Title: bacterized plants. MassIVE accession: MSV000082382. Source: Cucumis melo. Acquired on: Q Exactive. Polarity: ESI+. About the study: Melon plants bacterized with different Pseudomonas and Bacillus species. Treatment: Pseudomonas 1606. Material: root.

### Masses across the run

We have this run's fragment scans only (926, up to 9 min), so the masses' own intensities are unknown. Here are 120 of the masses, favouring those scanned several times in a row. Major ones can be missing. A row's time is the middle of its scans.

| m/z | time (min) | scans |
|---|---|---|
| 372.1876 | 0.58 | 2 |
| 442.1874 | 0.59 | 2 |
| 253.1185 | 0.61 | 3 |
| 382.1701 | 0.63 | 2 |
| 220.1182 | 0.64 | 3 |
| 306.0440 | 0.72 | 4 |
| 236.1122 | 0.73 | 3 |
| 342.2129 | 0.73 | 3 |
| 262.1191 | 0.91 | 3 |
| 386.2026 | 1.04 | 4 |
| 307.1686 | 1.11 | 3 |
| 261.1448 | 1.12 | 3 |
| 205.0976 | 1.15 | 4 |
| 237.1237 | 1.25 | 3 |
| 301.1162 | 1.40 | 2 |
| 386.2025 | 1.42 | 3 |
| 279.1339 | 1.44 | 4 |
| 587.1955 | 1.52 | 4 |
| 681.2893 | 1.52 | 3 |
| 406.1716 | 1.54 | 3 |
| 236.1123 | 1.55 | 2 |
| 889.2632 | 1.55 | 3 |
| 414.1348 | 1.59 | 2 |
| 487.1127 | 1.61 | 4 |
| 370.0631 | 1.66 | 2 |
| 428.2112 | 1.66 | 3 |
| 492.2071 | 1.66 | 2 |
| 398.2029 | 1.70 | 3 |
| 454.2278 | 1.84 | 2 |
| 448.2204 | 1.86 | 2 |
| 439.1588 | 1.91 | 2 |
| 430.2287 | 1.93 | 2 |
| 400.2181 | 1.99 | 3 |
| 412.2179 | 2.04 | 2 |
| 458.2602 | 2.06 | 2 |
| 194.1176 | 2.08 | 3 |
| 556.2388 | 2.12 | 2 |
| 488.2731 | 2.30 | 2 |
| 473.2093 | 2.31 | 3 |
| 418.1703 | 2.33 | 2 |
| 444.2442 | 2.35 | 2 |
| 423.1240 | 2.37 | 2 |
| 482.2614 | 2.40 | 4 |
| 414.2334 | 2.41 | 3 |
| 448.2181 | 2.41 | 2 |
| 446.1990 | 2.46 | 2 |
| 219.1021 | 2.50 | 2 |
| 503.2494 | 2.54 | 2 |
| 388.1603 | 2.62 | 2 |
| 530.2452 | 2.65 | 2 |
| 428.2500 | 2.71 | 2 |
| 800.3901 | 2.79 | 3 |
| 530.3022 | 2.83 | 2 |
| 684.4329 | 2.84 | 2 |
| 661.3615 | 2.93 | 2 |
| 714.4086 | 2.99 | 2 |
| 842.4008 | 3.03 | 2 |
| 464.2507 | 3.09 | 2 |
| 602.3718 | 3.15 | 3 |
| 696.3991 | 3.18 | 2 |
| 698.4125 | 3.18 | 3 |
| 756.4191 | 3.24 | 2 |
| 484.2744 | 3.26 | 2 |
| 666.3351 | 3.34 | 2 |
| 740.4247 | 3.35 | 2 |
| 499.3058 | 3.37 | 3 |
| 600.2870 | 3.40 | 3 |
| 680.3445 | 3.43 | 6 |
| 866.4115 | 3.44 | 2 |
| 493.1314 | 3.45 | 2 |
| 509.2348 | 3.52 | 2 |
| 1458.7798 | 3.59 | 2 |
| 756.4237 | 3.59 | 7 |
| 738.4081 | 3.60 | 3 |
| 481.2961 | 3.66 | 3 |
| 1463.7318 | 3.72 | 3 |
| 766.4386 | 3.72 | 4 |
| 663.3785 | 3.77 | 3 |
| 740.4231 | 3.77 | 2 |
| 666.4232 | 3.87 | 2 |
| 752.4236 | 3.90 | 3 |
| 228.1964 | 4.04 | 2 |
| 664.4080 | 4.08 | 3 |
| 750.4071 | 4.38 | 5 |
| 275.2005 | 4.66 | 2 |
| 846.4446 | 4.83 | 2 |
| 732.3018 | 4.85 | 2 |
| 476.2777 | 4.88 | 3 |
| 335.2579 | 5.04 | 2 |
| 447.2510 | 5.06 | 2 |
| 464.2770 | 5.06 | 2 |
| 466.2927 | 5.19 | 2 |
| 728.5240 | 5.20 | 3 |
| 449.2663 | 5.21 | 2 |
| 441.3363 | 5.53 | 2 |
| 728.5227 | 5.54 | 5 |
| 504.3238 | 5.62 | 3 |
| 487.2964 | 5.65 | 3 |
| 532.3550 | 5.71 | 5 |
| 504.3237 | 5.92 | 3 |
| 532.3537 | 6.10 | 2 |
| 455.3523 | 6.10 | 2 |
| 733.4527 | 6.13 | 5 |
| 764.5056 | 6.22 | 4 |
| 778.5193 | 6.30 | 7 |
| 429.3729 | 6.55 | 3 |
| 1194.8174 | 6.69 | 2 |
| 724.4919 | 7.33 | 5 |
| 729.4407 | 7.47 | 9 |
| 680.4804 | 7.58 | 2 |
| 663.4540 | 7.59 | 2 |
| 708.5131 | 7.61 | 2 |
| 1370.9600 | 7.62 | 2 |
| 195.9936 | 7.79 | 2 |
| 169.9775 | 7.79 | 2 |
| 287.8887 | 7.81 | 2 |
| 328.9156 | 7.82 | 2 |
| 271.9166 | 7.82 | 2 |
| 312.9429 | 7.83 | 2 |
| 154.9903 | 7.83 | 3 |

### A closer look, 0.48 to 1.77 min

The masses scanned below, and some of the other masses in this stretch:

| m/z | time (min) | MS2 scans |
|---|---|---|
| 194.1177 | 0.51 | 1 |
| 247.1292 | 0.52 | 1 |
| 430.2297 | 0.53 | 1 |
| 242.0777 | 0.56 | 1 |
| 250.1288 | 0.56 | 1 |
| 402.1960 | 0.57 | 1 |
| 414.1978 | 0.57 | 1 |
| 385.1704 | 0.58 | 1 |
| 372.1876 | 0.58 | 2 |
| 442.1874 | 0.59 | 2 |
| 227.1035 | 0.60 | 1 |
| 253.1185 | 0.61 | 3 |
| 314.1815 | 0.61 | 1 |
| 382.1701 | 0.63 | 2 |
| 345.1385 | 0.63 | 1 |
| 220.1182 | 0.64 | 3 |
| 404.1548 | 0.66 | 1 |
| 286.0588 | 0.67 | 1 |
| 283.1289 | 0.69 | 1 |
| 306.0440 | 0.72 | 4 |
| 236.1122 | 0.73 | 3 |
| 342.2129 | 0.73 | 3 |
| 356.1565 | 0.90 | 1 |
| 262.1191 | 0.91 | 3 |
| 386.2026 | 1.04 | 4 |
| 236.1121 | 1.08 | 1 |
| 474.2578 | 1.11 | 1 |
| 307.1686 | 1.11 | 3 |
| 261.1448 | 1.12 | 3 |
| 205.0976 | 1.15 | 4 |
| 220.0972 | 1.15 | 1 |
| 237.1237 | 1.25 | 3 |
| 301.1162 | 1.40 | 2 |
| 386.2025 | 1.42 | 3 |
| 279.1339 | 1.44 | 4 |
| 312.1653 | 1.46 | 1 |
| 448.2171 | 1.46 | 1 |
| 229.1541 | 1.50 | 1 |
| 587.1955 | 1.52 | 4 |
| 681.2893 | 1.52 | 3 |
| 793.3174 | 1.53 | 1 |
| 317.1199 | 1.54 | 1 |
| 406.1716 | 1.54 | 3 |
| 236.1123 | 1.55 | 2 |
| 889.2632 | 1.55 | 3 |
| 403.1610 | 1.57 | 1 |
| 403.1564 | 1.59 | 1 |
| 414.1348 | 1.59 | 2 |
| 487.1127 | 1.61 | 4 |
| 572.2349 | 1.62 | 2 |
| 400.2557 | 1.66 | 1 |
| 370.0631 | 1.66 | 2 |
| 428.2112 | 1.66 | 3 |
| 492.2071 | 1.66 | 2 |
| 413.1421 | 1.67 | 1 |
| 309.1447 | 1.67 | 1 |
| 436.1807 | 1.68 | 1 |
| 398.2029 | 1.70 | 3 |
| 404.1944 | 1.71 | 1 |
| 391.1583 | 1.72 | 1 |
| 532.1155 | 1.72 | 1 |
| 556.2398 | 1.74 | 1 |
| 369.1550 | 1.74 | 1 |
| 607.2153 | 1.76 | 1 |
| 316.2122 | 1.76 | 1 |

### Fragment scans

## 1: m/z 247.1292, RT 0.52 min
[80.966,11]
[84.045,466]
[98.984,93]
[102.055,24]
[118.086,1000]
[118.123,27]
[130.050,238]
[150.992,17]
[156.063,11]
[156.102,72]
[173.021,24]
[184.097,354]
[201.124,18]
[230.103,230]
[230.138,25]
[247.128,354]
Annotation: Likely gamma-glutamylvaline, CC(C)C(NC(=O)CCC(N)C(=O)O)C(=O)O (C10H18N2O5, [M+H]+). Class: Carboxylic acids and derivatives.
Candidates for C10H18N2O5 [M+H]+, with the chance of each: gamma-glutamylvaline, CC(C)C(NC(=O)CCC(N)C(=O)O)C(=O)O (0.72); 2-amino-5-[[(1S)-1-carboxybutyl]amino]-5-oxopentanoic acid, CCCC(NC(=O)CCC(N)C(=O)O)C(=O)O (0.08); something else (0.20)
Fragment ions: 84.045 C4H6NO+; 118.086 C5H12NO2+; 130.050 C5H8NO3+; 156.102 C8H14NO2+ (C2H5NO3 lost); 184.097 C9H14NO3+ (CH5NO2 lost); 230.103 C10H16NO5+ (NH3 lost); 247.128 precursor

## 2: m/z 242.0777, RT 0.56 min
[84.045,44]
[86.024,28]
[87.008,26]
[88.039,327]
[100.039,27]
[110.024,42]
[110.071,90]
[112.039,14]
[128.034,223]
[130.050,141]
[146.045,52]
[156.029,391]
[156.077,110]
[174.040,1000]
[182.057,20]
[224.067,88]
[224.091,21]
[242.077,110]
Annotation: Ion C9H12N3O5+, likely [M+H]+ of C9H11N3O5; structure open. Class: Carboxylic acids and derivatives.
Fragment ions: 84.045 C4H6NO+; 88.039 C3H6NO2+; 110.024 C5H4NO2+; 110.071 C5H8N3+; 128.034 C5H6NO3+; 130.050 C5H8NO3+; 146.045 C5H8NO4+ (C4H4N2O lost); 156.029 C6H6NO4+ (C3H6N2O lost); 156.077 C6H10N3O2+ (C3H2O3 lost); 174.040 C6H8NO5+ (C3H4N2 lost); 224.067 C9H10N3O4+ (H2O lost); 242.077 precursor

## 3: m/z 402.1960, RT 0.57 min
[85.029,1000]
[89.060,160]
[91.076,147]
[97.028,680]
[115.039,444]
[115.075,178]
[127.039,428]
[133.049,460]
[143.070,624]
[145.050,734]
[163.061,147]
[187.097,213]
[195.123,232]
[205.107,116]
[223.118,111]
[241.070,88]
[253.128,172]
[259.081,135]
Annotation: Ion C15H32NO11+, likely [M+NH4]+ of C15H28O11; structure open. This scan alone may not settle the call.
Fragment ions: 85.029 C4H5O2+; 89.060 C4H9O2+; 91.076 C4H11O2+; 97.028 C5H5O2+; 115.039 C5H7O3+; 115.075 C6H11O2+; 127.039 C6H7O3+; 133.049 C5H9O4+; 143.070 C7H11O3+; 145.050 C6H9O4+; 163.061 C6H11O5+; 187.097 C9H15O4+; 195.123 C8H19O5+; 205.107 C9H17O5+; 223.118 C9H19O6+; 253.128 C10H21O7+

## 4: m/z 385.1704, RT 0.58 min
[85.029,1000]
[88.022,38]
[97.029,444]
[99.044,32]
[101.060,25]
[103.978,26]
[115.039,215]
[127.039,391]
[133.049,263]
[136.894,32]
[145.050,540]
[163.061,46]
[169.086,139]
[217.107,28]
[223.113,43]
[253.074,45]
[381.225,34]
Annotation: Appears at about the same time as scan 3, and the two masses fit one molecule, C15H28O11, as [M+NH4]+ there and [M+H]+ here. The ion is then C15H29O11+.
Fragment ions: 85.029 C4H5O2+; 97.029 C5H5O2+; 115.039 C5H7O3+; 127.039 C6H7O3+; 133.049 C5H9O4+; 145.050 C6H9O4+; 163.061 C6H11O5+; 169.086 C9H13O3+

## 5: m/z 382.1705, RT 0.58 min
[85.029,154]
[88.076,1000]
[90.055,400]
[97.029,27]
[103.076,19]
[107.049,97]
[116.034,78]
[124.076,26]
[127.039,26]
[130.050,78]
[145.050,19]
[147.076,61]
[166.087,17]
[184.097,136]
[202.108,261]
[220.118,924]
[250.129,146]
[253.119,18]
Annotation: Tentatively CC(C)(COC1OC(CO)C(O)C(O)C1O)C(O)C(=O)NCCC(=O)O or a related isomer (C15H27NO10, [M+H]+).
Candidates for C15H27NO10 [M+H]+, with the chance of each: CC(C)(COC1OC(CO)C(O)C(O)C1O)C(O)C(=O)NCCC(=O)O (0.15); something else (0.85)
Fragment ions: 85.029 C4H5O2+; 88.076 C4H10NO+; 90.055 C3H8NO2+; 107.049 C7H7O+; 116.034 C4H6NO3+; 130.050 C5H8NO3+; 184.097 C9H14NO3+; 202.108 C9H16NO4+; 220.118 C9H18NO5+; 250.129 C10H20NO6+

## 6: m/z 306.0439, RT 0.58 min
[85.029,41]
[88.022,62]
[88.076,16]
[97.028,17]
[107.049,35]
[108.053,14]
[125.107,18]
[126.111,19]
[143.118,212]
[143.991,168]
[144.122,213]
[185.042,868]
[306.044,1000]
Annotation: Likely CN(C)C(=S)SC1OC(CO)C(O)C(O)C1O (C9H17NO5S2, [M+Na]+).
Candidates for C9H17NO5S2 [M+Na]+, with the chance of each: CN(C)C(=S)SC1OC(CO)C(O)C(O)C1O (0.72); something else (0.28)
Fragment ions: 85.029 C4H5O2+; 88.022 C3H6NS+; 107.049 C7H7O+; 143.991 C3H7NNaS2+; 306.044 precursor

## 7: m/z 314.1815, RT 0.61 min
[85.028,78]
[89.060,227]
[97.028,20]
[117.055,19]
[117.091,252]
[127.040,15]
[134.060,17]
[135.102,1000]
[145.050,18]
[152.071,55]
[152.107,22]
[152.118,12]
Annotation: Best ion formula, uncertain: C12H28NO8+.
Fragment ions: 85.028 C4H5O2+; 89.060 C4H9O2+; 117.091 C6H13O2+; 135.102 C6H15O3+; 152.071 C8H10NO2+

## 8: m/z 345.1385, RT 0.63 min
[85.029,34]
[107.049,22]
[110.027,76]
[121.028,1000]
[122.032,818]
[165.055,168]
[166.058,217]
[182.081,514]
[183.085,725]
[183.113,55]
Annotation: Best ion formula, uncertain: C15H22NO8+. What was isolated is the M+1 isotope of that ion.

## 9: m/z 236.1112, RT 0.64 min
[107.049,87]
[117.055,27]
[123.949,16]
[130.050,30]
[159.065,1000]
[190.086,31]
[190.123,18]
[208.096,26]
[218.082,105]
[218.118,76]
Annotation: Tentatively triacetin, CC(=O)OCC(COC(C)=O)OC(C)=O (C9H14O6, [M+NH4]+).
Candidates for C9H14O6 [M+NH4]+, with the chance of each: triacetin, CC(=O)OCC(COC(C)=O)OC(C)=O (0.54); 1,1-diacetyloxypropan-2-yl acetate, CC(=O)OC(C)C(OC(C)=O)OC(C)=O (0.04); something else (0.42)
Fragment ions: 107.049 C7H7O+; 159.065 C7H11O4+ (C2H7NO2 lost)

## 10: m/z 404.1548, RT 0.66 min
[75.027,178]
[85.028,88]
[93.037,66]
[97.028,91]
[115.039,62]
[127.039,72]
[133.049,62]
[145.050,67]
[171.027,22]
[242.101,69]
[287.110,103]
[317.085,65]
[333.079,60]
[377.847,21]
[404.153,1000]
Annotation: Elutes with scan 5, and the two masses fit one molecule, C15H27NO10, as [M+H]+ there and [M+Na]+ here. So this ion is probably C15H27NNaO10+.
Fragment ions: 85.028 C4H5O2+; 97.028 C5H5O2+; 115.039 C5H7O3+; 127.039 C6H7O3+; 133.049 C5H9O4+; 145.050 C6H9O4+; 171.027 C5H8NaO5+; 242.101 C9H17NNaO5+; 287.110 C11H20NaO7+; 333.079 C11H18NaO10+ (C4H9N lost); 404.153 precursor

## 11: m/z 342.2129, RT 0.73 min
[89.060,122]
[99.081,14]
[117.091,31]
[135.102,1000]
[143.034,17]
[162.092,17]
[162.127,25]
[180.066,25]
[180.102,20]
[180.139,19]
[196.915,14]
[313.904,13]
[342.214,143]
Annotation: Candidate ion formulas, none certain: C14H32NO8+, score 0.76. Top candidate: [M+NH4]+ of C14H28O8. Under C14H32NO8+: assigned ions: 135.102 C6H15O3+, 89.060 C4H9O2+.

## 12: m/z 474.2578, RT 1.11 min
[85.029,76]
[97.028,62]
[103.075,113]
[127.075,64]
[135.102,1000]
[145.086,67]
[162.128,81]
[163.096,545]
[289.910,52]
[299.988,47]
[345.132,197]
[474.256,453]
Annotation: Small ions: 162.128 C11H16N+, 135.102 C6H15O3+, 85.029 C4H5O2+. Candidate ion formulas, none certain: C21H42NNaO7P+, score 0.11.

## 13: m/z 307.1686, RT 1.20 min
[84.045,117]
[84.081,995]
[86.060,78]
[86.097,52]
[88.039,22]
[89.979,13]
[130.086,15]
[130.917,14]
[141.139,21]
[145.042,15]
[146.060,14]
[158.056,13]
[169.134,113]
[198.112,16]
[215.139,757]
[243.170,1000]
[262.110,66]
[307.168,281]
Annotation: Small ions: 86.097 C5H12N+, 86.060 C4H8NO+, 84.081 C5H10N+, 84.045 C4H6NO+. Candidate ion formulas, none certain: C13H27N2O4S+, score 0.37.

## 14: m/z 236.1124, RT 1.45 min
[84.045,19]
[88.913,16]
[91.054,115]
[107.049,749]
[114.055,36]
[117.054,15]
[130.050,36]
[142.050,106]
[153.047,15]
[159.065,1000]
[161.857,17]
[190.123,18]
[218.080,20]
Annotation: Likely triacetin, CC(=O)OCC(COC(C)=O)OC(C)=O or a close isomer (C9H14O6, [M+NH4]+).
Candidates for C9H14O6 [M+NH4]+, with the chance of each: triacetin, CC(=O)OCC(COC(C)=O)OC(C)=O (0.43); 1,1-diacetyloxypropan-2-yl acetate, CC(=O)OC(C)C(OC(C)=O)OC(C)=O (0.04); something else (0.53)
Fragment ions: 91.054 C7H7+; 107.049 C7H7O+; 159.065 C7H11O4+ (C2H7NO2 lost)

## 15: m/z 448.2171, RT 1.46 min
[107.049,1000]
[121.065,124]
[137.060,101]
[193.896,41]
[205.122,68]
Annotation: Candidate ion formulas, none certain: C20H34NO10+, score 0.43.

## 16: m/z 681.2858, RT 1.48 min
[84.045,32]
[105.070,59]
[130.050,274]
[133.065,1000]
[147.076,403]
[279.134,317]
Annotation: Small ions: 130.050 C5H8NO3+, 105.070 C8H9+. Candidate ion formulas, none certain: C27H45N4O16+, score 0.08.

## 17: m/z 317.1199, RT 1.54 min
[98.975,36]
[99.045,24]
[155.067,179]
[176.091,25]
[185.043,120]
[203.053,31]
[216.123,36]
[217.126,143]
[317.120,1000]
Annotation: Ion C12H22NaO8+, likely [M+Na]+ of C12H22O8; structure open.
Fragment ions: 99.045 C5H7O2+; 155.067 C6H12NaO3+; 185.043 C6H10NaO5+; 203.053 C6H12NaO6+; 317.120 precursor

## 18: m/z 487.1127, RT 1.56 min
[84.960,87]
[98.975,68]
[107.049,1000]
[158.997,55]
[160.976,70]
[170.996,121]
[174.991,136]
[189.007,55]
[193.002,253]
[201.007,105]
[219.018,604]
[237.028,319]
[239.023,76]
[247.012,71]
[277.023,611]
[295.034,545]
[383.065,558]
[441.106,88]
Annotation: Candidate ion formulas, none certain: C17H29O12P2+, score 0.19.

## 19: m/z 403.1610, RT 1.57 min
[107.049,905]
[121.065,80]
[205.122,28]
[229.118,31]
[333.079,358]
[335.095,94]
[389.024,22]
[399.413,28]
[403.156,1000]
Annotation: Best ion formula, uncertain: C16H28NaO10+. This scan alone may not settle the call.
Candidates for C16H28O10 [M+Na]+, with the chance of each: C=CC(C)(C)OC1OC(COC2OCC(O)(CO)C2O)C(O)C(O)C1O (0.08); Prenyl apiosyl-(1->6)-glucoside, CC(C)=CCOC1OC(COC2OCC(O)(CO)C2O)C(O)C(O)C1O (0.04); Pentose-Hexose + C5H9, CC(C)=CCOC1OC(COC2OCC(O)C(O)C2O)C(O)C(O)C1O (0.03); something else (0.85)
Fragment ions: 107.049 C7H7O+; 121.065 C8H9O+; 333.079 C11H18NaO10+ (C5H10 lost); 335.095 C11H20NaO10+ (C5H8 lost); 403.156 precursor

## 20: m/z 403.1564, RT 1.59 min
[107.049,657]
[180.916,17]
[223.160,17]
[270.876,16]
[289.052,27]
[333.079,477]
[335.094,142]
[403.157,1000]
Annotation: Tentatively C=CC(C)(C)OC1OC(COC2OCC(O)(CO)C2O)C(O)C(O)C1O or a related isomer (C16H28O10, [M+Na]+). This scan alone may not settle the call.
Candidates for C16H28O10 [M+Na]+, with the chance of each: C=CC(C)(C)OC1OC(COC2OCC(O)(CO)C2O)C(O)C(O)C1O (0.08); Prenyl apiosyl-(1->6)-glucoside, CC(C)=CCOC1OC(COC2OCC(O)(CO)C2O)C(O)C(O)C1O (0.04); Pentose-Hexose + C5H9, CC(C)=CCOC1OC(COC2OCC(O)C(O)C2O)C(O)C(O)C1O (0.03); something else (0.85)
Fragment ions: 107.049 C7H7O+; 289.052 C9H14NaO9+; 333.079 C11H18NaO10+ (C5H10 lost); 335.094 C11H20NaO10+ (C5H8 lost); 403.157 precursor

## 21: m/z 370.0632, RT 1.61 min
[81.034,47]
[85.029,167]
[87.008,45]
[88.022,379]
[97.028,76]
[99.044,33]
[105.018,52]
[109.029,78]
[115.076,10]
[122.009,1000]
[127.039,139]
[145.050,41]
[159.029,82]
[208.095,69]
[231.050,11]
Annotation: Ion C12H20NO8S2+, likely [M+H]+ of C12H19NO8S2; structure open.
Candidates for C12H19NO8S2 [M+H]+, with the chance of each: CN(C)C(=S)SC1OC(COC(=O)CC(=O)O)C(O)C(O)C1O (in silico) (0.17); something else (0.83)
Fragment ions: 81.034 C5H5O+; 85.029 C4H5O2+; 87.008 C3H3O3+; 88.022 C3H6NS+; 97.028 C5H5O2+; 105.018 C3H5O4+; 109.029 C6H5O2+; 127.039 C6H7O3+; 145.050 C6H9O4+

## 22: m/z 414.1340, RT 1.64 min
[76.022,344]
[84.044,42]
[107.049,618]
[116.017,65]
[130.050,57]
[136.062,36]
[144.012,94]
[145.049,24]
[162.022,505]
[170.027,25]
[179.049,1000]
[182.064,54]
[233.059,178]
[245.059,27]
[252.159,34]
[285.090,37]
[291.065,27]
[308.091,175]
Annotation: Tentatively S-(4-Hydroxybenzyl)glutathione, NC(CCC(=O)NC(CSCc1ccc(O)cc1)C(=O)NCC(=O)O)C(=O)O or a related isomer (C17H23N3O7S, [M+H]+). Class: Carboxylic acids and derivatives. This scan alone may not settle the call.
Candidates for C17H23N3O7S [M+H]+, with the chance of each: S-(4-Hydroxybenzyl)glutathione, NC(CCC(=O)NC(CSCc1ccc(O)cc1)C(=O)NCC(=O)O)C(=O)O (0.15); NC(CCC(=O)NC(CSCc1ccccc1O)C(=O)NCC(=O)O)C(=O)O (0.03); something else (0.82)
Fragment ions: 76.022 C2H6NS+; 84.044 C4H6NO+; 107.049 C7H7O+; 116.017 C4H6NOS+; 130.050 C5H8NO3+; 144.012 C5H6NO2S+; 162.022 C5H8NO3S+; 182.064 C9H12NOS+; 308.091 C10H18N3O6S+

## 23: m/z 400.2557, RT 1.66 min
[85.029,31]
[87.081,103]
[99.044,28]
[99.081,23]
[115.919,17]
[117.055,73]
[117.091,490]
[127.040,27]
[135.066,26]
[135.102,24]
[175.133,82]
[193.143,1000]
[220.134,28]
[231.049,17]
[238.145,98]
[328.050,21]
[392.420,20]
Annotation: Small ions: 117.055 C5H9O3+. Candidate ion formulas, none certain: C17H38NO9+, score 0.42.

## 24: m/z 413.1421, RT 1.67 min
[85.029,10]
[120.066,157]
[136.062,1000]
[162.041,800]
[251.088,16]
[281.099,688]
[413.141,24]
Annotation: Likely N6-Threonylcarbamoyladenosine, CC(O)C(NC(=O)Nc1ncnc2c1ncn2C1OC(CO)C(O)C1O)C(=O)O (C15H20N6O8, [M+H]+).
Candidates for C15H20N6O8 [M+H]+, with the chance of each: N6-Threonylcarbamoyladenosine, CC(O)C(NC(=O)Nc1ncnc2c1ncn2C1OC(CO)C(O)C1O)C(=O)O (0.76); something else (0.24)
Fragment ions: 120.066 C4H10NO3+; 136.062 C5H6N5+ protonated adenine; 162.041 C6H4N5O+; 281.099 C10H13N6O4+; 413.141 precursor

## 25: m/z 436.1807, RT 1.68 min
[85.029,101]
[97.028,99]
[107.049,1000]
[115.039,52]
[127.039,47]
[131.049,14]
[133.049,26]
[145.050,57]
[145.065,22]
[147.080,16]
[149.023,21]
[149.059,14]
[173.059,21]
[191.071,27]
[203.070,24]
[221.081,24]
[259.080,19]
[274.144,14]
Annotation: Ion C18H30NO11+, likely [M+NH4]+ of C18H26O11; structure open.
Candidates for C18H26O11 [M+NH4]+, with the chance of each: OCc1ccccc1OC1OC(COC2OCC(O)(CO)C2O)C(O)C(O)C1O (0.03); OCc1ccc(OC2OC(COC3OCC(O)(CO)C3O)C(O)C(O)C2O)cc1 (0.03); OCC1(O)COC(OCC2OC(OCc3ccc(O)cc3)C(O)C(O)C2O)C1O (0.03); OCC1OC(OCc2ccc(O)cc2)C(O)C(O)C1(O)C1OCC(O)(CO)C1O (0.03); something else (0.88)
Fragment ions: 85.029 C4H5O2+; 97.028 C5H5O2+; 107.049 C7H7O+; 115.039 C5H7O3+; 127.039 C6H7O3+; 145.050 C6H9O4+

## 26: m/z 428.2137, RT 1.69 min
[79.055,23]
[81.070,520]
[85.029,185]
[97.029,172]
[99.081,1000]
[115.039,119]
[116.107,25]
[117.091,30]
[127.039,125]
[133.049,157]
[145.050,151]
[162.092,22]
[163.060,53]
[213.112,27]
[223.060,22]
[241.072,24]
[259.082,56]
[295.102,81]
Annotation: Candidate ion formulas, none certain: C17H34NO11+, score 0.53. Top candidate: [M+NH4]+ of C17H30O11. Under C17H34NO11+: peaks explained: 295.102 C11H19O9+, 163.060 C6H11O5+, 145.050 C6H9O4+, 133.049 C5H9O4+, 127.039 C6H7O3+, 115.039 C5H7O3+, 99.081 C6H11O+, 97.029 C5H5O2+, 85.029 C4H5O2+, 81.070 C6H9+.

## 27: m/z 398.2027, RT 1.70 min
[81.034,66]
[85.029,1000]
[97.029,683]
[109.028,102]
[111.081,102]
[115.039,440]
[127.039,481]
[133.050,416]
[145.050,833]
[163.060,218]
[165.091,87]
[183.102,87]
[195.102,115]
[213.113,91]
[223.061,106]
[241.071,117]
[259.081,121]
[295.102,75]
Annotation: Tentatively C=C(C)CCOC1OC(COC2OCC(O)C(O)C2O)C(O)C(O)C1O or a related isomer (C16H28O10, [M+NH4]+).
Candidates for C16H28O10 [M+NH4]+, with the chance of each: C=C(C)CCOC1OC(COC2OCC(O)C(O)C2O)C(O)C(O)C1O (0.08); C=C(C)CCOC1OC(COC2OC(CO)C(O)C2O)C(O)C(O)C1O (0.05); CCC=CCOC1OC(COC2OCC(O)C(O)C2O)C(O)C(O)C1O (0.05); something else (0.82)
Fragment ions: 81.034 C5H5O+; 85.029 C4H5O2+; 97.029 C5H5O2+; 109.028 C6H5O2+; 111.081 C7H11O+; 115.039 C5H7O3+; 127.039 C6H7O3+; 133.050 C5H9O4+; 145.050 C6H9O4+; 163.060 C6H11O5+; 165.091 C10H13O2+; 183.102 C10H15O3+; 195.102 C11H15O3+; 213.113 C11H17O4+; 295.102 C11H19O9+

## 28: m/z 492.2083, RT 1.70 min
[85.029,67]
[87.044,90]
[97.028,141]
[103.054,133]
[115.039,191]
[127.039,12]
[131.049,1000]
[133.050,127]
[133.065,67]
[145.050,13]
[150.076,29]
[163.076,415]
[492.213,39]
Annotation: Ion C21H34NO12+, likely [M+NH4]+ of C21H30O12; structure open.
Candidates for C21H30O12 [M+NH4]+, with the chance of each: COc1cc(C=CCO)ccc1OC1OC(CO)C(O)C(OC2OCC(O)(CO)C2O)C1O (0.06); COc1cc(C=CCOC2OC(COC3OCC(O)(CO)C3O)C(O)C(O)C2O)ccc1O (0.04); COc1cc(C=CCO)ccc1OC1OC(COC2OCC(O)(CO)C2O)C(O)C(O)C1O (0.04); something else (0.86)
Fragment ions: 85.029 C4H5O2+; 87.044 C4H7O2+; 97.028 C5H5O2+; 103.054 C8H7+; 115.039 C5H7O3+; 131.049 C9H7O+; 133.050 C5H9O4+; 133.065 C9H9O+; 163.076 C10H11O2+; 492.213 precursor

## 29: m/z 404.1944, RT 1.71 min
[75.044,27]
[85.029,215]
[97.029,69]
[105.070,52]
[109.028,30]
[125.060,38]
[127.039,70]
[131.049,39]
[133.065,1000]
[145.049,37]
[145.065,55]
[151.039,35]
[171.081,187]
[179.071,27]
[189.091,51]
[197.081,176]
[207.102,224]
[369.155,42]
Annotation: Small ions: 105.070 C8H9+, 85.029 C4H5O2+. Candidate ion formulas, none certain: C18H30NO9+, score 0.17.

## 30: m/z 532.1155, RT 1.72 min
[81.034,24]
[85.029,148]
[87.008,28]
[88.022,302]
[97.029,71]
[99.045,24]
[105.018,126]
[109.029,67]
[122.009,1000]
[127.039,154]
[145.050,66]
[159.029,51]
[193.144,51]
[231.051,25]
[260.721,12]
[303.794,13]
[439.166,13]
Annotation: Small ions: 105.018 C3H5O4+, 85.029 C4H5O2+.

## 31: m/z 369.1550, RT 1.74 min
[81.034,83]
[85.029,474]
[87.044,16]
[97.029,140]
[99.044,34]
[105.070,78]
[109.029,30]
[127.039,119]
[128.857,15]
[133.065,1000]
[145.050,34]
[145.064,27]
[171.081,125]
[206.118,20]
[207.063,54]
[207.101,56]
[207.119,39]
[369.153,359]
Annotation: The ion is C18H25O8+.
Fragment ions: 81.034 C5H5O+; 85.029 C4H5O2+; 97.029 C5H5O2+; 105.070 C8H9+; 127.039 C6H7O3+; 133.065 C9H9O+; 171.081 C12H11O+; 207.101 C12H15O3+; 369.153 precursor

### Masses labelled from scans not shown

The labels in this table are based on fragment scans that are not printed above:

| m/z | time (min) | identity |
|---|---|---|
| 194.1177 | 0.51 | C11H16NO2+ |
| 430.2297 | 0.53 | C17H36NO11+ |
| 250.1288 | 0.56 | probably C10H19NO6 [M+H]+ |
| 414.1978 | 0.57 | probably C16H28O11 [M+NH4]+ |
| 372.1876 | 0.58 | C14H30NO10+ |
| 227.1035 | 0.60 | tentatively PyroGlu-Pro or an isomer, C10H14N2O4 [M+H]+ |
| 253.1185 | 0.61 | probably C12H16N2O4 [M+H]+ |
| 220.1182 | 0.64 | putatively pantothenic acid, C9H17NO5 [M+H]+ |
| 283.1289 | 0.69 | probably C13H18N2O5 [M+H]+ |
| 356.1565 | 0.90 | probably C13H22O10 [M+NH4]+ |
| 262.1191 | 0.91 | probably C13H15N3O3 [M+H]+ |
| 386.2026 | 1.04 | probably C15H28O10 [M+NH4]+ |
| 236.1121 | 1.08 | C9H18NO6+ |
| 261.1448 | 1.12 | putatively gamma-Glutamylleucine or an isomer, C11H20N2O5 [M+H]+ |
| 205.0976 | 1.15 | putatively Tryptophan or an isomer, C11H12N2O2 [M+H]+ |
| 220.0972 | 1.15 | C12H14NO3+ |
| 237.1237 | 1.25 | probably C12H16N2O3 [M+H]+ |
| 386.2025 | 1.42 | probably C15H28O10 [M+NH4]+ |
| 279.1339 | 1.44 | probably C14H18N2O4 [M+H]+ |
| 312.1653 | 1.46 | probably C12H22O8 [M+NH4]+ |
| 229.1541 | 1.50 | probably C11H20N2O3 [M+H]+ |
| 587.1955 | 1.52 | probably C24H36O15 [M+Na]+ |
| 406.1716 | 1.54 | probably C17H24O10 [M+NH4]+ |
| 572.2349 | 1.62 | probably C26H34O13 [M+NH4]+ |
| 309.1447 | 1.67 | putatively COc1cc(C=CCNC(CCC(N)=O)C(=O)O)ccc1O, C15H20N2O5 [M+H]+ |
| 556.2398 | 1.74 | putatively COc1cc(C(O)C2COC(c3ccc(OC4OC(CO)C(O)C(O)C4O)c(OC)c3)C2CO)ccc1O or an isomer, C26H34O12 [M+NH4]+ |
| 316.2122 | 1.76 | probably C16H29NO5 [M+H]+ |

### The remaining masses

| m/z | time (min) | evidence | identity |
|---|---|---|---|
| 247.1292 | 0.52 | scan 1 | likely gamma-glutamylvaline, C10H18N2O5 [M+H]+ |
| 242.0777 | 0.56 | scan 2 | probably C9H11N3O5 [M+H]+ |
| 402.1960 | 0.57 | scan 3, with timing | probably [M+NH4]+ of the molecule that gives 385.1704 (C15H28O11) |
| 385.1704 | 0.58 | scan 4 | probably C15H28O11 [M+H]+ |
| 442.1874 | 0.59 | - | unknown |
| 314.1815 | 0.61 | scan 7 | tentatively C12H28NO8+ |
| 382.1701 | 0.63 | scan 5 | tentatively CC(C)(COC1OC(CO)C(O)C(O)C1O)C(O)C(=O)NCCC(=O)O or an isomer, C15H27NO10 [M+H]+ |
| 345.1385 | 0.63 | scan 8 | perhaps an isotope peak of C15H22NO8+ |
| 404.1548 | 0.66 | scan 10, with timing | probably [M+Na]+ of the molecule that gives 382.1701 (C15H27NO10) |
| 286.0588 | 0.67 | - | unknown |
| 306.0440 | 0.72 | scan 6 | likely CN(C)C(=S)SC1OC(CO)C(O)C(O)C1O, C9H17NO5S2 [M+Na]+ |
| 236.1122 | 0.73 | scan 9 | tentatively triacetin, C9H14O6 [M+NH4]+ |
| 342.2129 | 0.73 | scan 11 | unknown |
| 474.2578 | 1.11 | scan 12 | unknown |
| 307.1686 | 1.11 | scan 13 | unknown |
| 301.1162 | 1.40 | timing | probably [M+Na]+ of the molecule that gives 279.1339 (C14H18N2O4) |
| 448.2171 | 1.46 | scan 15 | unknown |
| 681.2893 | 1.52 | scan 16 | unknown |
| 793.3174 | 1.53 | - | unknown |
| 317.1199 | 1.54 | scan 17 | probably C12H22O8 [M+Na]+ |
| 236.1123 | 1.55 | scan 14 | likely triacetin or an isomer, C9H14O6 [M+NH4]+ |
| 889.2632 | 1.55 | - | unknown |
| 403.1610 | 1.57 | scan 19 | tentatively C16H28NaO10+ |
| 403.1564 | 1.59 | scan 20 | tentatively C=CC(C)(C)OC1OC(COC2OCC(O)(CO)C2O)C(O)C(O)C1O or an isomer, C16H28O10 [M+Na]+ |
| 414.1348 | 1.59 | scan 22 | tentatively S-(4-Hydroxybenzyl)glutathione or an isomer, C17H23N3O7S [M+H]+ |
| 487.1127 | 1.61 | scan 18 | unknown |
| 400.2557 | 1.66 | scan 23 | unknown |
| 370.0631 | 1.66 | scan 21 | probably C12H19NO8S2 [M+H]+ |
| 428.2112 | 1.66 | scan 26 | unknown |
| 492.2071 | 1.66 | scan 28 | probably C21H30O12 [M+NH4]+ |
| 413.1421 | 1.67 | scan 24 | likely N6-Threonylcarbamoyladenosine, C15H20N6O8 [M+H]+ |
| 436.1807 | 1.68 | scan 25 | probably C18H26O11 [M+NH4]+ |
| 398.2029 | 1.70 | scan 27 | tentatively C=C(C)CCOC1OC(COC2OCC(O)C(O)C2O)C(O)C(O)C1O or an isomer, C16H28O10 [M+NH4]+ |
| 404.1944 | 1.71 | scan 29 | unknown |
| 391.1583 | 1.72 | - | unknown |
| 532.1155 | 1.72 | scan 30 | unknown |
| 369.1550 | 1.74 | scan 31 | C18H25O8+ |
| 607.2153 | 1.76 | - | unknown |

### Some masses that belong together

- At 0.58 min, 2 masses probably come from one molecule, C15H28O11: 385.1704 [M+H]+ and 402.1960 [M+NH4]+.
- At 0.63 min, 2 masses probably come from one molecule, tentatively CC(C)(COC1OC(CO)C(O)C(O)C1O)C(O)C(=O)NCCC(=O)O or an isomer (C15H27NO10): 382.1701 [M+H]+ and 404.1548 [M+Na]+.
- At 1.44 min, 2 masses probably come from one molecule, C14H18N2O4: 279.1339 [M+H]+ and 301.1162 [M+Na]+.